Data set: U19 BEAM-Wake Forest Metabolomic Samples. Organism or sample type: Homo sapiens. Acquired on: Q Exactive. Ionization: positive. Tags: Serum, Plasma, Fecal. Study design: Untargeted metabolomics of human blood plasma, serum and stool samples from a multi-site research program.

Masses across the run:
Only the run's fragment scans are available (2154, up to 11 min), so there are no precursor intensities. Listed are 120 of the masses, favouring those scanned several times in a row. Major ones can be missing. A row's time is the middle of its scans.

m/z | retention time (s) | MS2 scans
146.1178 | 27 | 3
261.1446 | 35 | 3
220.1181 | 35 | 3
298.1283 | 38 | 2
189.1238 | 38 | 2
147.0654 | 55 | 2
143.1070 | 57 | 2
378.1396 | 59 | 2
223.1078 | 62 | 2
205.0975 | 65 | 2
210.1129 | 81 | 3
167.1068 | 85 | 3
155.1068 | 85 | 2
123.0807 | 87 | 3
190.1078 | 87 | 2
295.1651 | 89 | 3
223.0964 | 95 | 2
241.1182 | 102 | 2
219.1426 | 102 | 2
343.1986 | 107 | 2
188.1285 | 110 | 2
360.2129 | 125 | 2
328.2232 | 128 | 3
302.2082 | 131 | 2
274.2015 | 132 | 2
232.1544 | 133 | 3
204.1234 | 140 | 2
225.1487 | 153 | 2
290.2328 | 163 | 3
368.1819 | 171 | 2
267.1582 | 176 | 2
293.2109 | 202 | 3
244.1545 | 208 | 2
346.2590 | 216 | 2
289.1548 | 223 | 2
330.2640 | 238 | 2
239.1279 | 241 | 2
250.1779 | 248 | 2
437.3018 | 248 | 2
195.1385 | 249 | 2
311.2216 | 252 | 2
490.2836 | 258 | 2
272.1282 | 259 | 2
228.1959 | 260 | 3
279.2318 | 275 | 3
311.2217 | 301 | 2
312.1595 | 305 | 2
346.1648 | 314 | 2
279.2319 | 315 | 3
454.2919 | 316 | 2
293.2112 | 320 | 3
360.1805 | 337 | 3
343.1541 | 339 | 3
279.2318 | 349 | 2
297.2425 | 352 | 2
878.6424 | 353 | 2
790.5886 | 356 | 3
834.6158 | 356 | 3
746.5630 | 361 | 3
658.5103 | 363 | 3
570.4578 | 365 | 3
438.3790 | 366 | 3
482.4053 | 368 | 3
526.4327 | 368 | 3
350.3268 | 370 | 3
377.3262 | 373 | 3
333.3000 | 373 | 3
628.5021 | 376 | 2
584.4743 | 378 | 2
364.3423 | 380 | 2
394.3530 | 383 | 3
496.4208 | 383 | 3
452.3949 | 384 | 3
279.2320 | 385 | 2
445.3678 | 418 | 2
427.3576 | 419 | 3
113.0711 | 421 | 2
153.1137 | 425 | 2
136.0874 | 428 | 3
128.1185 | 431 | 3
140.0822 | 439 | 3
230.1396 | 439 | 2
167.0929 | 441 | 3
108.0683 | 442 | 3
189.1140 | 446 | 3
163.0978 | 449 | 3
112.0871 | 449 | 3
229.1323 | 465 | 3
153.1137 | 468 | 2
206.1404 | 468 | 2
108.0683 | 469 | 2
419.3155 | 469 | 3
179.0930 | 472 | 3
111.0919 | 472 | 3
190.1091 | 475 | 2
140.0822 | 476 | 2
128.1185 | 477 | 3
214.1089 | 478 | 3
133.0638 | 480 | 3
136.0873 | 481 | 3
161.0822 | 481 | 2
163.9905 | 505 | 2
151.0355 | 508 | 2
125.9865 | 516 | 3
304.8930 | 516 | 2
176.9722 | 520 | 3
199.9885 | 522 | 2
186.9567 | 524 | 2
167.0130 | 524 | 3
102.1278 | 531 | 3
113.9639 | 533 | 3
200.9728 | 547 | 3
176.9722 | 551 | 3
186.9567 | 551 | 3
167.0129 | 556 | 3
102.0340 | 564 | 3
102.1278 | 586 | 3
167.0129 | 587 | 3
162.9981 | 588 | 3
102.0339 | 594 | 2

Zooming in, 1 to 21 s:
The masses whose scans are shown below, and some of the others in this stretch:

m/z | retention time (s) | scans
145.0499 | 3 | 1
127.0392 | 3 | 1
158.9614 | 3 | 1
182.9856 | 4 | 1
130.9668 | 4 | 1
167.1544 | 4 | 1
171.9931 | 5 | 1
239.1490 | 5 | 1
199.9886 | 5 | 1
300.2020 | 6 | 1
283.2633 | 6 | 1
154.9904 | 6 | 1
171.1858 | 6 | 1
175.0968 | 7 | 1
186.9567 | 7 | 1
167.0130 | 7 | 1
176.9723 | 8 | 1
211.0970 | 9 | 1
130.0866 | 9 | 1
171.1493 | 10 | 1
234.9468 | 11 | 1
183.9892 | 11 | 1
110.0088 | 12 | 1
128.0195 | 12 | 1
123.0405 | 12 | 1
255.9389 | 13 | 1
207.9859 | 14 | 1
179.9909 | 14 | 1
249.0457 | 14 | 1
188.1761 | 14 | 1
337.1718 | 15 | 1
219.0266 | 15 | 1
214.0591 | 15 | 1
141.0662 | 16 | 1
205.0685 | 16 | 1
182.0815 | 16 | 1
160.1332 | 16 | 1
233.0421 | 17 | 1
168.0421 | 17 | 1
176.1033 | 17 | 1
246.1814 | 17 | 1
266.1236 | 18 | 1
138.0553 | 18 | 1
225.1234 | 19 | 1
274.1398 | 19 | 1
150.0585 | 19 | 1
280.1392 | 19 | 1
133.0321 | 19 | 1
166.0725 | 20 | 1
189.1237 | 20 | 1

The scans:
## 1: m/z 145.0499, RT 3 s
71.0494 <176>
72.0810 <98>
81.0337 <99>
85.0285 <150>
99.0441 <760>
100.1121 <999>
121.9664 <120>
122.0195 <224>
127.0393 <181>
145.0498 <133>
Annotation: Composition C6H9O4+; not identified further.

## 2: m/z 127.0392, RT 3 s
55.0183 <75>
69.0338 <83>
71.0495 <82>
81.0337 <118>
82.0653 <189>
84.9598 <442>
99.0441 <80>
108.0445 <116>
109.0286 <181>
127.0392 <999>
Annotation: Ion formula probably C6H7O3+.

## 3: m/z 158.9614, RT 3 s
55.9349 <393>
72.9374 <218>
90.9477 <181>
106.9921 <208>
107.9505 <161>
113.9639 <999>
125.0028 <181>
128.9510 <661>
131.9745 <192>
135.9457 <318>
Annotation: Likely salt cluster ion.

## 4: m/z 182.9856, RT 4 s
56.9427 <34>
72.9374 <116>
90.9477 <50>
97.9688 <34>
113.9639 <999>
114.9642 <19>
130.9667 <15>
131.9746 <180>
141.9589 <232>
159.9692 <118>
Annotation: Likely inorganic or metal-containing ion.

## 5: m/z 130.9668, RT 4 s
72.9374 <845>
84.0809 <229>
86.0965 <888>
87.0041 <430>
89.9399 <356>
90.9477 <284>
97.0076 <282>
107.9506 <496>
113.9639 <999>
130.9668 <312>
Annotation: Probably not a sample metabolite as such: iron adduct ion, FeC2H5NO2+.

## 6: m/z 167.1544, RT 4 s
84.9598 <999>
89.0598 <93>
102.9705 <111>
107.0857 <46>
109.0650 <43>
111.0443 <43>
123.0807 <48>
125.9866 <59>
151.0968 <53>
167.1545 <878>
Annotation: Ion formula probably C10H19N2+. This spectrum alone may not be enough to confirm it. Some main peaks are unassigned, so the spectrum may be mixed.

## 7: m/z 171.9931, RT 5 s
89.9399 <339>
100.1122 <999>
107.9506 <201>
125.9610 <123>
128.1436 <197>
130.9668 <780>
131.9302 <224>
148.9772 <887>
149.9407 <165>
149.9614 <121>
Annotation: Likely inorganic or metal-containing ion.

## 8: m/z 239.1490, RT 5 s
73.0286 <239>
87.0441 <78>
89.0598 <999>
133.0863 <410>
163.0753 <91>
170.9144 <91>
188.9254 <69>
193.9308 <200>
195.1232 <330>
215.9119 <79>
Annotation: Tentatively pentaethylene glycol, OCCOCCOCCOCCOCCO (C10H22O6, [M+H]+). Class: Organooxygen compounds.
Ranked candidates for C10H22O6 [M+H]+:
  pentaethylene glycol, OCCOCCOCCOCCOCCO: 0.59
  something else: 0.41
Peak assignments:
  73.0286 C3H5O2+
  87.0441 C4H7O2+
  89.0598 C4H9O2+
  133.0863 C6H13O3+
  195.1232 C8H19O5+

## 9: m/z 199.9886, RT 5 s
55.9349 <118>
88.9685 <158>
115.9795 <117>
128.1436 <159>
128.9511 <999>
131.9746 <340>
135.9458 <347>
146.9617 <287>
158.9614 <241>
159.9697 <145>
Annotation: Likely inorganic or metal-containing ion.

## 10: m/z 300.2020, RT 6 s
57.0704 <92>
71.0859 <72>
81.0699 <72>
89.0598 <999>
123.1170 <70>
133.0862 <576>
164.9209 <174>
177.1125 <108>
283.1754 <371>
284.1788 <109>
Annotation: Tentatively Hexaethylene glycol, OCCOCCOCCOCCOCCOCCO (C12H26O7, [M+NH4]+). Class: Organooxygen compounds.
Ranked candidates for C12H26O7 [M+NH4]+:
  Hexaethylene glycol, OCCOCCOCCOCCOCCOCCO: 0.65
  something else: 0.35
Peak assignments:
  57.0704 C4H9+
  71.0859 C5H11+
  81.0699 C6H9+
  89.0598 C4H9O2+
  123.1170 C9H15+
  133.0862 C6H13O3+
  283.1754 C12H27O7+

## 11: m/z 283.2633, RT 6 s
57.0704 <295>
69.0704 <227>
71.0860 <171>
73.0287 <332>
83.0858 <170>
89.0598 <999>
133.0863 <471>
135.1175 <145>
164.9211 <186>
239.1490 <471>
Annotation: Composition C18H35O2+; not identified further.
Peak assignments:
  57.0704 C4H9+
  69.0704 C5H9+
  71.0860 C5H11+
  73.0287 C3H5O2+
  83.0858 C6H11+
  135.1175 C10H15+

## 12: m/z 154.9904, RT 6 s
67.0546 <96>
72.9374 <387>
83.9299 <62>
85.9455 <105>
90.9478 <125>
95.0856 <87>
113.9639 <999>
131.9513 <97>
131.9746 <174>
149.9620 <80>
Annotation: Likely inorganic or metal-containing ion.

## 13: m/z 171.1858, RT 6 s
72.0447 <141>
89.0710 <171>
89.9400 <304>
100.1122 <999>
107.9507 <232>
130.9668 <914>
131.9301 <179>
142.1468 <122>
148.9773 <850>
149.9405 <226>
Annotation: Composition C10H23N2+; not identified further. This scan alone may not settle the call. Some main peaks are unassigned, so the spectrum may be mixed.

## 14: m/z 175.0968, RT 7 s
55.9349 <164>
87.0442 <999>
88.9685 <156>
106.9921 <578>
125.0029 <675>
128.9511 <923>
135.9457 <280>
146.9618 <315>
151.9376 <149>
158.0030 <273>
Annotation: Ion formula probably C8H15O4+. This spectrum alone may not be enough to confirm it. Some main peaks are unassigned, so the spectrum may be mixed.

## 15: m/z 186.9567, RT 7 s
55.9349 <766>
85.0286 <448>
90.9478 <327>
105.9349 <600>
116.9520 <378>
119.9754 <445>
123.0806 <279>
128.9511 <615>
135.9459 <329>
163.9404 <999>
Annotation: Likely inorganic or metal-containing ion.

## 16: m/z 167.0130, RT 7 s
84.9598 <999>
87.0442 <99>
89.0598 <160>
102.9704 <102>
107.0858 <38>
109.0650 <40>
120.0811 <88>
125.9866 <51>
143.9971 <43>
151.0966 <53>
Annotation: Likely inorganic or metal-containing ion.

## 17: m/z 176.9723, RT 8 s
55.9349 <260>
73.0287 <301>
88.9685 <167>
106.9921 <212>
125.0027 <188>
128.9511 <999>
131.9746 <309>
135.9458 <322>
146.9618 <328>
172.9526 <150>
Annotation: Likely inorganic or metal-containing ion.

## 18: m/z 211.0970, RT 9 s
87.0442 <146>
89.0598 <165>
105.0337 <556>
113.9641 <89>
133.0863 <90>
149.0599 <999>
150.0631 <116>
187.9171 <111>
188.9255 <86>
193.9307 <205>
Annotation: [M+H]+ of C11H14O4; a weak lead is 2-(2-Hydroxyethoxy)ethyl benzoate, O=C(OCCOCCO)c1ccccc1 or something close to it.
Ranked candidates for C11H14O4 [M+H]+:
  2-(2-Hydroxyethoxy)ethyl benzoate, O=C(OCCOCCO)c1ccccc1: 0.43
  something else: 0.57
Peak assignments:
  87.0442 C4H7O2+
  89.0598 C4H9O2+
  105.0337 C7H5O+
  149.0599 C9H9O2+

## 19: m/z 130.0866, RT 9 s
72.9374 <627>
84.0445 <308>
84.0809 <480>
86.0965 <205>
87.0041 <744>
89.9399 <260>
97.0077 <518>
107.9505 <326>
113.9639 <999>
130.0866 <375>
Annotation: Ion C6H12NO2+, likely [M+H]+ of C6H11NO2; structure open. Some main peaks are unassigned, so the spectrum may be mixed.

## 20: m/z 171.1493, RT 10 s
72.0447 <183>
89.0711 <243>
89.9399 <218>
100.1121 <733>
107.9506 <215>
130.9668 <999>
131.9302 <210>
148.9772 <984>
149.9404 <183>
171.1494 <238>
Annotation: Ion C9H19N2O+, likely [M+H]+ of C9H18N2O; structure open. Some main peaks are unassigned, so the spectrum may be mixed.

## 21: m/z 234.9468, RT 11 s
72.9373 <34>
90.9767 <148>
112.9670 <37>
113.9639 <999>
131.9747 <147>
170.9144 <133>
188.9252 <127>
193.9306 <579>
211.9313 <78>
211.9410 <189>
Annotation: Likely inorganic or metal-containing ion.

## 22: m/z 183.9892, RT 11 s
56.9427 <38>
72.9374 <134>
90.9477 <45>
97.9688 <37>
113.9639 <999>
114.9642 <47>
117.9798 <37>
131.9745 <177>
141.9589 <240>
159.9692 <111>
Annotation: Likely inorganic or metal-containing ion.

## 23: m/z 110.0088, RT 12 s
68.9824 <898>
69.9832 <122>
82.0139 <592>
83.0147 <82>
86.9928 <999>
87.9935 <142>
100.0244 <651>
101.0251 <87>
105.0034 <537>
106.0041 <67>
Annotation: Probably not a sample metabolite as such: magnesium adduct ion, MgC3H4NO2+.

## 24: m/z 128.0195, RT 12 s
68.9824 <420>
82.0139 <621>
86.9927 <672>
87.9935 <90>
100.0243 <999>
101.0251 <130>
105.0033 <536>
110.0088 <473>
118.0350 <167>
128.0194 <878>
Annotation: Probably not a sample metabolite as such: magnesium adduct ion, MgC3H6NO3+.

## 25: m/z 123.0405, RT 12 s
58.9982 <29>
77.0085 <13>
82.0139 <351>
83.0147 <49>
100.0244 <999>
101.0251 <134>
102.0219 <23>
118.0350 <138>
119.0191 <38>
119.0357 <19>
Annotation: Probably not a sample metabolite as such: magnesium adduct ion, MgC4H7N2O+.

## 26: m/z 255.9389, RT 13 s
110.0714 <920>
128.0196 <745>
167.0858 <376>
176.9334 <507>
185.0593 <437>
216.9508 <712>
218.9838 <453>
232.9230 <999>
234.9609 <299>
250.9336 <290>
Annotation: Likely inorganic or metal-containing ion.

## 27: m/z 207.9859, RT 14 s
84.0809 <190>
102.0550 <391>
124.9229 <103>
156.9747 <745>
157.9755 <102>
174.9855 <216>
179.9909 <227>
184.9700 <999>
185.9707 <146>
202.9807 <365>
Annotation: Likely inorganic or metal-containing ion.

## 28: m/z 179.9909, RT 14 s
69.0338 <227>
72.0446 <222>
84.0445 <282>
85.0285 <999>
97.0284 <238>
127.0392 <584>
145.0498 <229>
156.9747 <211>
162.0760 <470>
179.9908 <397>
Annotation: Not annotated.

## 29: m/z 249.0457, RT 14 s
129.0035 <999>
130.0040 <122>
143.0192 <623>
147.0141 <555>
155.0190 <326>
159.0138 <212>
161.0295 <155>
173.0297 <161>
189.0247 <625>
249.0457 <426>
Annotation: Mass differences fit C2H4O2 to 189.0247.

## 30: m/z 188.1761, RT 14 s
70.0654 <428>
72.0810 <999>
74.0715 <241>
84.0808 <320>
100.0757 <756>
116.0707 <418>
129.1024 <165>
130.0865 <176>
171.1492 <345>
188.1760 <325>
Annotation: Comes out with scan 20, and the two masses fit one molecule, C9H18N2O, as [M+H]+ there and [M+NH4]+ here. So this ion is probably C9H22N3O+.
Peak assignments:
  70.0654 C4H8N+
  72.0810 C4H10N+
  84.0808 C5H10N+
  100.0757 C5H10NO+
  129.1024 C6H13N2O+
  171.1492 C9H19N2O+
  188.1760 C9H22N3O+ precursor

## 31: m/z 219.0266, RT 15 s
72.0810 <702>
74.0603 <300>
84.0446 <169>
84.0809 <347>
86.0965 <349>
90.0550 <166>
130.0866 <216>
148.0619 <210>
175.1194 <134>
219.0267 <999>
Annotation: By mass alone: 90.0550 C3H8NO2+, 84.0446 C4H6NO+, 74.0603 C3H8NO+. Often a marker: 84.0446 (glutamate or glutamine fragment); isomers are possible.

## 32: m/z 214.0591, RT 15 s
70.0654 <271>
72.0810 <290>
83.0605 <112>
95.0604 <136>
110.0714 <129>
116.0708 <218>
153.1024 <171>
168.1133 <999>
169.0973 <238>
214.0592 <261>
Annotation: Ion C6H13KN3O3+, likely [M+K]+ of C6H13N3O3; structure open.

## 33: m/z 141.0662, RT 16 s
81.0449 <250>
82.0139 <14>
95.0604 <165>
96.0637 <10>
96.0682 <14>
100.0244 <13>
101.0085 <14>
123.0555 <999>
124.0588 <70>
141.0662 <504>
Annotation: Tentatively imidazole propionate, O=C(O)CCc1c[nH]cn1 (C6H8N2O2, [M+H]+). Class: Azoles.
Ranked candidates for C6H8N2O2 [M+H]+:
  imidazole propionate, O=C(O)CCc1c[nH]cn1: 0.53
  2-(1,2-dihydropyrazin-2-yl)acetic acid, O=C(O)CC1C=NC=CN1: 0.05
  something else: 0.42
Peak assignments:
  81.0449 C4H5N2+
  95.0604 C5H7N2+
  123.0555 C6H7N2O+
  141.0662 C6H9N2O2+ precursor

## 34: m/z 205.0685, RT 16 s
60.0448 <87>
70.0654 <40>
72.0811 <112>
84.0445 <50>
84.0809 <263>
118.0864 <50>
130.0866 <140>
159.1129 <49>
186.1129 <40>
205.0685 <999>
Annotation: By mass alone: 84.0809 C5H10N+, 84.0445 C4H6NO+, 70.0654 C4H8N+, 60.0448 C2H6NO+. Often a marker: 84.0809 (lysine or pipecolate immonium), 84.0445 (glutamate or glutamine fragment), 70.0654 (proline immonium); isomers are possible.

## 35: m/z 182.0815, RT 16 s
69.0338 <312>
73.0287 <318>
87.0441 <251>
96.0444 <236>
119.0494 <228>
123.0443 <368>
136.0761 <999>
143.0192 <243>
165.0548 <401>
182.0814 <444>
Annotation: Likely Tyrosine, NC(Cc1ccc(O)cc1)C(=O)O (C9H11NO3, [M+H]+).
Ranked candidates for C9H11NO3 [M+H]+:
  Tyrosine, NC(Cc1ccc(O)cc1)C(=O)O: 0.82
  o-Tyrosine, NC(Cc1ccccc1O)C(=O)O: 0.04
  [1-amino-2-(4-hydroxyphenyl)ethyl] formate, NC(Cc1ccc(O)cc1)OC=O: 0.03
  something else: 0.11
Peak assignments:
  69.0338 C4H5O+
  73.0287 C3H5O2+
  87.0441 C4H7O2+
  96.0444 C5H6NO+
  119.0494 C8H7O+
  123.0443 C7H7O2+
  136.0761 C8H10NO+ tyrosine immonium
  165.0548 C9H9O3+
  182.0814 C9H12NO3+ precursor

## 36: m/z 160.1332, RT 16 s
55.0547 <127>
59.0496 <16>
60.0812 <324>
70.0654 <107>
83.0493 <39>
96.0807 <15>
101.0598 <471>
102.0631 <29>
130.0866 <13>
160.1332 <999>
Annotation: Composition C8H18NO2+; not identified further.
Peak assignments:
  55.0547 C4H7+
  60.0812 C3H10N+
  70.0654 C4H8N+
  83.0493 C5H7O+
  101.0598 C5H9O2+
  160.1332 C8H18NO2+ precursor

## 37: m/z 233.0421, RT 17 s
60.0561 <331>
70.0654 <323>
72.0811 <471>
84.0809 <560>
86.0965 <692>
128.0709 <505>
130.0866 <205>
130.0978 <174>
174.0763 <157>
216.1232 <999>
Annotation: By mass alone: 128.0709 C6H10NO2+, 84.0809 C5H10N+, 72.0811 C4H10N+, 70.0654 C4H8N+. Often a marker: 84.0809 (lysine or pipecolate immonium), 70.0654 (proline immonium); isomers are possible.

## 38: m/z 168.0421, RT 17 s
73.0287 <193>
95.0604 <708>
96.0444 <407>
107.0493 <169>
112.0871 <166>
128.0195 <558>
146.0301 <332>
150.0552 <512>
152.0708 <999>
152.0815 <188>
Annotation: By mass alone: 107.0493 C7H7O+, 96.0444 C5H6NO+, 73.0287 C3H5O2+.

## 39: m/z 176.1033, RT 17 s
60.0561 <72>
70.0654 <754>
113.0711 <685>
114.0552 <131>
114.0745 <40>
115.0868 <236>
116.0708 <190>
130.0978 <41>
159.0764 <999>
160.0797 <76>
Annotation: Appears at about the same time as scan 32, and the two masses fit one molecule, C6H13N3O3, as [M+K]+ there and [M+H]+ here. [M+H]+, C6H13N3O3, NC(=O)NCCCC(N)C(=O)O, Citrulline [level 2].
Peak assignments:
  70.0654 C4H8N+
  113.0711 C5H9N2O+
  114.0552 C5H8NO2+
  115.0868 C5H11N2O+
  116.0708 C5H10NO2+ from *CCCC(N)C(=O)O
  130.0978 C5H12N3O+
  159.0764 C6H11N2O3+

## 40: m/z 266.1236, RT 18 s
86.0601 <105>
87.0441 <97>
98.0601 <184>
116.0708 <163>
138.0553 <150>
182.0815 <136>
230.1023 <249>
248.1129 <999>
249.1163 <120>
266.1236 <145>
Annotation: [M+H]+ of C10H19NO7; a weak lead is 1-[(3-carboxypropyl)amino]-1-deoxy-fructofuranose, O=C(O)CCCNCC1(O)OC(CO)C(O)C1O or something close to it. Class: Carboxylic acids and derivatives.
Ranked candidates for C10H19NO7 [M+H]+:
  1-[(3-carboxypropyl)amino]-1-deoxy-fructofuranose, O=C(O)CCCNCC1(O)OC(CO)C(O)C1O: 0.37
  O=C(O)CCCNCC1(O)OCC(O)C(O)C1O: 0.03
  something else: 0.60
Peak assignments:
  86.0601 C4H8NO+
  87.0441 C4H7O2+
  98.0601 C5H8NO+
  116.0708 C5H10NO2+
  138.0553 C7H8NO2+
  182.0815 C9H12NO3+
  230.1023 C10H16NO5+
  248.1129 C10H18NO6+
  266.1236 C10H20NO7+ precursor

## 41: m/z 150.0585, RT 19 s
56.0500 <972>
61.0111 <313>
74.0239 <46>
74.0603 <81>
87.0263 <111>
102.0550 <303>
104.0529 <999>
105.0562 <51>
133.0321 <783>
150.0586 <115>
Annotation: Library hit: Methionine; C5H11NO2S; [M+H]+; CSCCC(N)C(=O)O. No standard was run, so an isomer is possible.
Peak assignments:
  56.0500 C3H6N+
  61.0111 C2H5S+
  74.0239 C2H4NO2+
  74.0603 C3H8NO+
  87.0263 C4H7S+
  102.0550 C4H8NO2+
  104.0529 C4H10NS+
  133.0321 C5H9O2S+
  150.0586 C5H12NO2S+ precursor

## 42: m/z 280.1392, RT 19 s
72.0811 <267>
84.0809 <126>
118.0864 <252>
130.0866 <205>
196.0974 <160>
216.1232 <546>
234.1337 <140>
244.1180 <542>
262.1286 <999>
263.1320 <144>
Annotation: Level 3: related to the [M+H]+ ion of a known compound, CC(C)(C)C(N)C(=O)OCC(=O)C(O)C(O)C(O)CO, with -CH2 (-14.0157 Da). So [M+H]+ of C11H21NO7. Treat the relationship as a lead only.
Peak assignments:
  72.0811 C4H10N+
  84.0809 C5H10N+
  118.0864 C5H12NO2+
  130.0866 C6H12NO2+
  196.0974 C10H14NO3+
  216.1232 C10H18NO4+
  234.1337 C10H20NO5+
  244.1180 C11H18NO5+
  262.1286 C11H20NO6+

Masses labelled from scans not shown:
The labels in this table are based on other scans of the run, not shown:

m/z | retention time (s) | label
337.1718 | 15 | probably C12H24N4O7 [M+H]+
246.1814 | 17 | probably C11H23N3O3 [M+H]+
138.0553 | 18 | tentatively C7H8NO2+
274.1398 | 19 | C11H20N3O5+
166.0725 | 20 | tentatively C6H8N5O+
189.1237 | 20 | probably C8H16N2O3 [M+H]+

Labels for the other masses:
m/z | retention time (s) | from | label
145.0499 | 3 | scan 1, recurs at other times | probably C6H9O4+ (perhaps background, or a peak's tail)
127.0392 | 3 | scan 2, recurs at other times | tentatively C6H7O3+ (perhaps background, or a peak's tail)
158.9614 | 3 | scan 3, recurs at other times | probably a salt cluster ion (perhaps background, or a peak's tail)
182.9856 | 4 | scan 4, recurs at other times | probably an inorganic or metal-containing ion (perhaps background, or a peak's tail)
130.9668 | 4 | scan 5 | probably an iron adduct ion
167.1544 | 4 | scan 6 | tentatively C10H19N2+ (the spectrum may be mixed)
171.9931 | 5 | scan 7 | probably an inorganic or metal-containing ion
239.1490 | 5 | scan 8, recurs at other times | tentatively pentaethylene glycol, C10H22O6 [M+H]+, usually a lab contaminant (perhaps background, or a peak's tail)
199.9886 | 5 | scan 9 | probably an inorganic or metal-containing ion
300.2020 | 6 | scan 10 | tentatively Hexaethylene glycol, C12H26O7 [M+NH4]+, usually a lab contaminant
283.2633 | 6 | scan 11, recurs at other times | C18H35O2+ (perhaps background, or a peak's tail)
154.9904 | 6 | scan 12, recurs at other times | probably an inorganic or metal-containing ion (perhaps background, or a peak's tail)
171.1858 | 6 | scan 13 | probably C10H23N2+ (the spectrum may be mixed)
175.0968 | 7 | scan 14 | tentatively C8H15O4+ (the spectrum may be mixed)
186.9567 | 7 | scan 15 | probably an inorganic or metal-containing ion
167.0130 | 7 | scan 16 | probably an inorganic or metal-containing ion
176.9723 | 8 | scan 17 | probably an inorganic or metal-containing ion
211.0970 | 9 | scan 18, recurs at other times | tentatively 2-(2-Hydroxyethoxy)ethyl benzoate or an isomer, C11H14O4 [M+H]+, usually a lab contaminant (perhaps background, or a peak's tail)
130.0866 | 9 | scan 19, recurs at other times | probably C6H11NO2 [M+H]+ (the spectrum may be mixed) (perhaps background, or a peak's tail)
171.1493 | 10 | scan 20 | probably C9H18N2O [M+H]+ (the spectrum may be mixed)
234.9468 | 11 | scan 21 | probably an inorganic or metal-containing ion
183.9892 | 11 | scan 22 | probably an inorganic or metal-containing ion
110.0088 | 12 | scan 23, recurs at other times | probably a magnesium adduct ion (perhaps background, or a peak's tail)
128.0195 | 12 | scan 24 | probably a magnesium adduct ion
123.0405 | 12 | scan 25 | probably a magnesium adduct ion
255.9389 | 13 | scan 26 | probably an inorganic or metal-containing ion
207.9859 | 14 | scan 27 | probably an inorganic or metal-containing ion
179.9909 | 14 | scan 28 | unknown
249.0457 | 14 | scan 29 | unknown
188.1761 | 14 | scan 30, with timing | probably [M+NH4]+ of the molecule that gives 171.1493 (C9H18N2O)
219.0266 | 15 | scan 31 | unknown
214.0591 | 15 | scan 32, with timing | probably [M+K]+ of the molecule that gives 176.1033 (putatively Citrulline)
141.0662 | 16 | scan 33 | tentatively imidazole propionate, C6H8N2O2 [M+H]+
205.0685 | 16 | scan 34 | unknown
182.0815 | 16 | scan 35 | likely Tyrosine, C9H11NO3 [M+H]+
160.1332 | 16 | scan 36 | C8H18NO2+
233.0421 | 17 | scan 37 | unknown
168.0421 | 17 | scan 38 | unknown
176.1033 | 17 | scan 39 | putatively Citrulline, C6H13N3O3 [M+H]+
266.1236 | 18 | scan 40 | tentatively 1-[(3-carboxypropyl)amino]-1-deoxy-fructofuranose or an isomer, C10H19NO7 [M+H]+
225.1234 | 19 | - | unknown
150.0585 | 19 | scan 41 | putatively Methionine, C5H11NO2S [M+H]+
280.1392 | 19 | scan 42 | probably C11H21NO7 [M+H]+
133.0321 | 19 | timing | probably [M+H-NH3]+ of the molecule that gives 150.0585 (putatively Methionine)

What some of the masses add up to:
- At 10 s, 2 masses probably come from one molecule, C9H18N2O: 171.1493 [M+H]+ and 188.1761 [M+NH4]+.
- At 17 s, 2 masses probably come from one molecule, putatively Citrulline (C6H13N3O3): 176.1033 [M+H]+ and 214.0591 [M+K]+.
- At 19 s, 2 masses probably come from one molecule, putatively Methionine (C5H11NO2S): 150.0585 [M+H]+ and 133.0321 [M+H-NH3]+.